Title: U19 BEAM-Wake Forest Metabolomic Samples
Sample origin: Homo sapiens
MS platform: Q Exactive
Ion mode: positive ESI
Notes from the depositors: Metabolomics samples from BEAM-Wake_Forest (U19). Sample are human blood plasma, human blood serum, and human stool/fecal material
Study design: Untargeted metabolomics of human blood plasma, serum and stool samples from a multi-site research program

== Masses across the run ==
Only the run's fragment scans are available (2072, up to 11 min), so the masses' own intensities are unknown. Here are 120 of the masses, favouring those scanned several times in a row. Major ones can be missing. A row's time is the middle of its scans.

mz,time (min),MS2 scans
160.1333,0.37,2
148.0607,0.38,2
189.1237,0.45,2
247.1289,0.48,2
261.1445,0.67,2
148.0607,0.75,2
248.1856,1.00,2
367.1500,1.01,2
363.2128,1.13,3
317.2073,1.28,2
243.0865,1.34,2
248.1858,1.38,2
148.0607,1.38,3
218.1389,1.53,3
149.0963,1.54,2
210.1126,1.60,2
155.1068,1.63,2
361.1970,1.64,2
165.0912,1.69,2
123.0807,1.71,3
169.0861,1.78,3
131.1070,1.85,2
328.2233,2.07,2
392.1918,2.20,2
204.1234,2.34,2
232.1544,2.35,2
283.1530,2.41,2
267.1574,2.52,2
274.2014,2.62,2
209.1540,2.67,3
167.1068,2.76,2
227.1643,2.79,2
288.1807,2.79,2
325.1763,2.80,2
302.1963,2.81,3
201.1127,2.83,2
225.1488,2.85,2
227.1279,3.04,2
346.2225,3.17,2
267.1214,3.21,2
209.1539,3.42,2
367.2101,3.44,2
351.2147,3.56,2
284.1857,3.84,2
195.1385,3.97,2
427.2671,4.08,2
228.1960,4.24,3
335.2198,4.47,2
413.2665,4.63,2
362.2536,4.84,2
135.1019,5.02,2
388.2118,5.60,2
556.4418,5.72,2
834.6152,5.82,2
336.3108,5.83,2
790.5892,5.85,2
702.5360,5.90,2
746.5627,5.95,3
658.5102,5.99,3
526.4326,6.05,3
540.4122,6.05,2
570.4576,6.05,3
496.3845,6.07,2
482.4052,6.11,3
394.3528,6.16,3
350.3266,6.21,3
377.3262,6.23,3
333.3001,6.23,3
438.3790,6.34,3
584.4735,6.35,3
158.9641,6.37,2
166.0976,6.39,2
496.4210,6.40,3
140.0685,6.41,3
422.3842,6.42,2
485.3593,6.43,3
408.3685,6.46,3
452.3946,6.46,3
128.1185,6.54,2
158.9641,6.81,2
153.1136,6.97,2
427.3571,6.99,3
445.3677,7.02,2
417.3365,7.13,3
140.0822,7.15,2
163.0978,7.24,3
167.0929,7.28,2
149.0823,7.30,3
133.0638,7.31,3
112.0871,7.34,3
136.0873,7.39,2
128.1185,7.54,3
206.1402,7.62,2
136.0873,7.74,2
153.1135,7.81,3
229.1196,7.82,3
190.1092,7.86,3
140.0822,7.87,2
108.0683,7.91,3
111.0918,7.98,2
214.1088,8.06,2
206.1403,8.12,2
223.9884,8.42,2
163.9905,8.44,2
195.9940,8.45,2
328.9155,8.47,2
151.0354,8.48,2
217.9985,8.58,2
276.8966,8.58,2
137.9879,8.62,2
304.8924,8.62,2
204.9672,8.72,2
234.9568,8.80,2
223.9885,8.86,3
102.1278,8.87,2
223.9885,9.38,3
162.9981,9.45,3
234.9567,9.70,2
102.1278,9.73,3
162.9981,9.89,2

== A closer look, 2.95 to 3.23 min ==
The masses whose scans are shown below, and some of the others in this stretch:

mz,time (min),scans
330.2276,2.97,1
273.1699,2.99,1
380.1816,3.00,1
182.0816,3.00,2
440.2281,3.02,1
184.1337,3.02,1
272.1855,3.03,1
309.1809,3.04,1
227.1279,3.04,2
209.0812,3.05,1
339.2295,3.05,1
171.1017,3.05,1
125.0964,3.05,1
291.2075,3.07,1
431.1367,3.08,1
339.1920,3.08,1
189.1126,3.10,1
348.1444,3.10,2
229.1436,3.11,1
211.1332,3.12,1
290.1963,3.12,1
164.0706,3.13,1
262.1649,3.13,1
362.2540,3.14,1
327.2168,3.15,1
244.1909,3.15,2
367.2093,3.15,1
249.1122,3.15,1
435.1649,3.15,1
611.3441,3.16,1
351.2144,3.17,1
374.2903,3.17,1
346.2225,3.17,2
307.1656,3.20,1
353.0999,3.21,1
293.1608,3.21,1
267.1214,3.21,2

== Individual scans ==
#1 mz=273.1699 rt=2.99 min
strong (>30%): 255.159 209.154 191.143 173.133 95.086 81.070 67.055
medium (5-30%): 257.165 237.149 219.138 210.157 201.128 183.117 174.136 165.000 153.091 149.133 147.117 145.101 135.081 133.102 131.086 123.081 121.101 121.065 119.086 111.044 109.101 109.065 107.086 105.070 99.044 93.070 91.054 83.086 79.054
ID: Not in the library, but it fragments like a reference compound (O=C(O)CCCCCCCCCCC(=O)CCCCC(=O)O) offset by -42.0470 = -C3H6. 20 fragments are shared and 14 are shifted. Ion C14H25O5+, neutral C14H24O5. The link is tentative.

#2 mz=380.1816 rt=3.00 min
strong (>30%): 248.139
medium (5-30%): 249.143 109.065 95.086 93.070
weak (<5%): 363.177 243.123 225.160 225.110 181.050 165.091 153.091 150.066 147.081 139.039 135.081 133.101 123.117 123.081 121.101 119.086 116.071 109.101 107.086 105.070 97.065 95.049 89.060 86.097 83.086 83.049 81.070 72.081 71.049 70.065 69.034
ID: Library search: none. Ranked ion formulas (unconfirmed): C18H26N3O6+ 0.66. If right, neutral C18H25N3O6, [M+H]+. Neutral losses: C5H8O4 to 248.139. Low-mass fragments fit 109.065 C7H9O+, 95.086 C7H11+, 93.070 C7H9+.

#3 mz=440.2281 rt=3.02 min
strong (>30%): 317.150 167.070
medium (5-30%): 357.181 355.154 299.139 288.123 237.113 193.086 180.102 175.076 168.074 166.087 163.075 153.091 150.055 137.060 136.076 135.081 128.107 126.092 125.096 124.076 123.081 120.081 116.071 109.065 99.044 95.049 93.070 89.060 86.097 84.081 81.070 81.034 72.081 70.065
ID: Ion formula C22H34NO8+; adduct and structure open. (p = 1.00)

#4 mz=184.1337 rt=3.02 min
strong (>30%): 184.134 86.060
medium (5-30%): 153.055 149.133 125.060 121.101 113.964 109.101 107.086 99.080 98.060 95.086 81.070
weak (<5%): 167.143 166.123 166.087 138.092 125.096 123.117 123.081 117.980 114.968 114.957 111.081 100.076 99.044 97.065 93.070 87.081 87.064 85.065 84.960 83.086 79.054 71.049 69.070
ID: Ion C10H18NO2+, likely [M+H]+ of C10H17NO2; structure open. (p = 0.75)

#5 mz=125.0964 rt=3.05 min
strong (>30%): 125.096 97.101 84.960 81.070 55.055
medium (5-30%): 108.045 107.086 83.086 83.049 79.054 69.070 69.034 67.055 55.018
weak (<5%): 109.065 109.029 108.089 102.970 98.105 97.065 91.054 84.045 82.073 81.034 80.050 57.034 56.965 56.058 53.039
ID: Ion formula C8H13O+; adduct and structure open. (p = 1.00)

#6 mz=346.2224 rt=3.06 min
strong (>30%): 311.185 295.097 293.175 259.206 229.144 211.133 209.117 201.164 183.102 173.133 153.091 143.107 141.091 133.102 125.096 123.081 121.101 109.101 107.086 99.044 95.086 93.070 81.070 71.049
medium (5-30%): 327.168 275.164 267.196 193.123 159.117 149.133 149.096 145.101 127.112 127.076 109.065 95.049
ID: Ion C17H32NO6+, likely [M+NH4]+ of C17H28O6; structure open. (p = 0.94)

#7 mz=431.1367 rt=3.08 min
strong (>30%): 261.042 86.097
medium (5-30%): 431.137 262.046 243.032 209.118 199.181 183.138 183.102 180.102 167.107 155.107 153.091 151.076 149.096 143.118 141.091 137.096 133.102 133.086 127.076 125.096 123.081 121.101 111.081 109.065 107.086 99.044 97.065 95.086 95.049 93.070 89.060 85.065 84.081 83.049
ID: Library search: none. Ranked ion formulas (unconfirmed): C21H24N2O6P+ 0.15. Low-mass fragments fit 133.086 C6H13O3+, 109.065 C7H9O+, 99.044 C5H7O2+, 89.060 C4H9O2+, 86.097 C5H12N+. Commonly read as 133.086 (polyethylene glycol unit), 89.060 (polyethylene glycol unit), 86.097 (leucine or isoleucine immonium), though other structures fit.

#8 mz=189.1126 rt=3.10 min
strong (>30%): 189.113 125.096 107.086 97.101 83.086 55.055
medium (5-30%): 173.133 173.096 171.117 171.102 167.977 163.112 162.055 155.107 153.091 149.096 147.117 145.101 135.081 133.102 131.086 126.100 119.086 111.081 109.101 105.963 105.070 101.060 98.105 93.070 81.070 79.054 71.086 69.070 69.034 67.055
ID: Ion C9H17O4+, likely [M+H]+ of C9H16O4; structure open. (p = 0.92). Class: Fatty Acyls.
Chance of each structure for C9H16O4 [M+H]+:
  Azelaic acid, O=C(O)CCCCCCCC(=O)O, p=48%
  3-ethylheptanedioic acid, CCC(CCCC(=O)O)CC(=O)O, p=3%
  3,4-dimethylheptanedioic acid, CC(CCC(=O)O)C(C)CC(=O)O, p=3%
  none of these, p=46%

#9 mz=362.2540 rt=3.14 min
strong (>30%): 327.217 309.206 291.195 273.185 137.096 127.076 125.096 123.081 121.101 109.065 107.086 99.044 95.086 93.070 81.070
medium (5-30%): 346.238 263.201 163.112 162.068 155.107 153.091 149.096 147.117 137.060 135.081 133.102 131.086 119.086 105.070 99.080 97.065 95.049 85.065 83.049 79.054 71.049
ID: Ion C18H36NO6+, likely [M+NH4]+ of C18H32O6; structure open. (p = 0.99)

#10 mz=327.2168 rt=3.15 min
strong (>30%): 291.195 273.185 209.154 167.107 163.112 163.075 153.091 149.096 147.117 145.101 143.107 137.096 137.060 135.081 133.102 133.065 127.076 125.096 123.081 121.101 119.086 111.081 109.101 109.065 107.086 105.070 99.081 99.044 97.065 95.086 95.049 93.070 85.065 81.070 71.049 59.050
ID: Appears at about the same time as scan 9, and the two masses fit one molecule, C18H32O6, as [M+NH4]+ there and [M+H-H2O]+ here. That would make the ion C18H31O5+.

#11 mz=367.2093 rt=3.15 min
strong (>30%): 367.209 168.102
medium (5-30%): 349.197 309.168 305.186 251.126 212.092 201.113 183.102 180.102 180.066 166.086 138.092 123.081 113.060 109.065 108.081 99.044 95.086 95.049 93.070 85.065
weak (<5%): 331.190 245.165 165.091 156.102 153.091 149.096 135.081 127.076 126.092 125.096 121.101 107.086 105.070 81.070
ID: Elutes with scan 9, and together they fit one molecule, C18H32O6, as [M+NH4]+ there and [M+Na]+ here. The ion is then C18H32NaO6+.

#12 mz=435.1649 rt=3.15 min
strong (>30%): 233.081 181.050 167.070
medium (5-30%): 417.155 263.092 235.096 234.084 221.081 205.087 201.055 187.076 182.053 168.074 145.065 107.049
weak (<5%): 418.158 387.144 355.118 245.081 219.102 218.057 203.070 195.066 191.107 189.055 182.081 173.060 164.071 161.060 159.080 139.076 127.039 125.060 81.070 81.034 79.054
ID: Ion C22H27O9+, likely [M+H]+ of C22H26O9; structure open. (p = 0.97). Class: Furanoid lignans.
Chance of each structure for C22H26O9 [M+H]+:
  Ciwujiatone, COc1cc(C(=O)C2COC(c3cc(OC)c(O)c(OC)c3)C2CO)cc(OC)c1O, p=45%
  COc1cc(C2OCC3C2COC3(O)c2cc(OC)c(O)c(OC)c2)cc(OC)c1O (in silico), p=3%
  none of these, p=52%

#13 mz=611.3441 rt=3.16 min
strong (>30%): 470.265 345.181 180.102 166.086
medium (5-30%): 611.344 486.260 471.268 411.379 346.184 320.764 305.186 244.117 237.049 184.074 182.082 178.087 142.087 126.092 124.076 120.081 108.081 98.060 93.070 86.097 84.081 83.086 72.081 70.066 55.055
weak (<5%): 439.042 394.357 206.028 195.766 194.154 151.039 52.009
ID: Ion C33H47N4O7+, likely [M+H]+ of C33H46N4O7; structure open. (p = 0.84). Class: Tetrapyrroles and derivatives.
Chance of each structure for C33H46N4O7 [M+H]+:
  CCC1C(C=C2NC(Cc3[nH]c(CC4NC(=O)C(C(C)O)=C4C)c(C)c3CCC(=O)O)=C(CCC(=O)O)C2C)NC(=O)C1C, p=9%
  CCC1C(CC2=NC(Cc3[nH]c(CC4NC(=O)C(CCO)=C4C)c(C)c3CCC(=O)O)C(CCC(=O)O)=C2C)NC(=O)C1C (in silico), p=7%
  CCC1=C(C)C(Cc2[nH]c(Cc3[nH]c(CC4NC(=O)C(C)C4CCO)c(C)c3CCC(=O)O)c(CCC(=O)O)c2C)NC1=O (in silico), p=4%
  none of these, p=80%

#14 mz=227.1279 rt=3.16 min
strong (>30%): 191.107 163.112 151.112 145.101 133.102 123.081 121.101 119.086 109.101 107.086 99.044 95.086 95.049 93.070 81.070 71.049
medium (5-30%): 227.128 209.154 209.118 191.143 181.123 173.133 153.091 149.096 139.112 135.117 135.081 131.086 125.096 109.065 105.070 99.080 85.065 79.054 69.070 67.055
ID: Ion formula C12H19O4+; adduct and structure open. (p = 1.00)

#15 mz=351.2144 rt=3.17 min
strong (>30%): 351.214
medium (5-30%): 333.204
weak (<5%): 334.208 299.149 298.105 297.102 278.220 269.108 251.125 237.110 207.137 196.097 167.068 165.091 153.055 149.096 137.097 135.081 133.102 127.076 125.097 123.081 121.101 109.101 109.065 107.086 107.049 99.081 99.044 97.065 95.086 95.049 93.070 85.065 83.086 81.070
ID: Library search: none. No formula scored well. Neutral losses: H2O to 333.204. Low-mass fragments fit 123.081 C8H11O+, 121.101 C9H13+, 109.065 C7H9O+, 99.044 C5H7O2+, 93.070 C7H9+.

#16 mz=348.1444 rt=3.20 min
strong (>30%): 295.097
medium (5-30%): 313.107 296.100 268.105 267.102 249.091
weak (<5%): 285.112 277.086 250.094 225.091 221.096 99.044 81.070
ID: Ion C18H22NO6+, likely [M+NH4]+ of C18H18O6; structure open. (p = 0.99).
Chance of each structure for C18H18O6 [M+NH4]+:
  O=C(O)CCc1ccc(O)c(-c2cc(CCC(=O)O)ccc2O)c1, p=21%
  2,2-bis(3-hydroxyphenyl)hexanedioic acid, O=C(O)CCCC(C(=O)O)(c1cccc(O)c1)c1cccc(O)c1, p=5%
  none of these, p=74%

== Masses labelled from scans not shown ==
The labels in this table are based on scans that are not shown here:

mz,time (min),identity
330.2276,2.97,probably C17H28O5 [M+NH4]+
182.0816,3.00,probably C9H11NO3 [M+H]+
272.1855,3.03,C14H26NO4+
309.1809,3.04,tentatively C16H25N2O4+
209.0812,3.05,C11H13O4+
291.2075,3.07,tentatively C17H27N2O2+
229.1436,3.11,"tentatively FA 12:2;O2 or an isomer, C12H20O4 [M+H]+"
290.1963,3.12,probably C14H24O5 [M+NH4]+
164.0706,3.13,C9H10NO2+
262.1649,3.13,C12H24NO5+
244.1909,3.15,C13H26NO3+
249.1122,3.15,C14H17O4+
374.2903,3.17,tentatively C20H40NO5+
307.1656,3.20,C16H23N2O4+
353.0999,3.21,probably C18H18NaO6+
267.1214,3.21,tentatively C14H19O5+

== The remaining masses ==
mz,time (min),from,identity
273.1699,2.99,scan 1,C14H25O5+
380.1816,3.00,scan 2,unlabelled
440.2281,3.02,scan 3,C22H34NO8+
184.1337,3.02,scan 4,probably C10H17NO2 [M+H]+
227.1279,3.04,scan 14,C12H19O4+
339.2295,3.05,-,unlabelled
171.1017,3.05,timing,probably [M+H-H2O]+ of the molecule that gives 189.1126 (C9H16O4)
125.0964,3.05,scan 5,C8H13O+
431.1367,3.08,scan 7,unlabelled
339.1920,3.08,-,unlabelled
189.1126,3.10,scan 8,probably C9H16O4 [M+H]+
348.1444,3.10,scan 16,probably C18H18O6 [M+NH4]+
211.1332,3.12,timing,probably [M+H-H2O]+ of the molecule that gives 229.1436 (tentatively FA 12:2;O2 or an isomer)
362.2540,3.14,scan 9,probably C18H32O6 [M+NH4]+
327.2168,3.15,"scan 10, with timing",probably [M+H-H2O]+ of the molecule that gives 362.2540 (C18H32O6)
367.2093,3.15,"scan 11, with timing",probably [M+Na]+ of the molecule that gives 362.2540 (C18H32O6)
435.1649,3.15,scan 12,probably C22H26O9 [M+H]+
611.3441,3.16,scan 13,probably C33H46N4O7 [M+H]+
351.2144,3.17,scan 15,unlabelled
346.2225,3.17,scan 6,probably C17H28O6 [M+NH4]+
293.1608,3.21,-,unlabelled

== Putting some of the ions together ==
- At 3.10 min, 2 masses probably come from one molecule, C9H16O4: 189.1126 [M+H]+ and 171.1017 [M+H-H2O]+.
- At 3.11 min, 2 masses probably come from one molecule, tentatively FA 12:2;O2 or an isomer (C12H20O4): 229.1436 [M+H]+ and 211.1332 [M+H-H2O]+.
- At 3.14 min, 3 masses probably come from one molecule, C18H32O6: 362.2540 [M+NH4]+, 367.2093 [M+Na]+ and 327.2168 [M+H-H2O]+.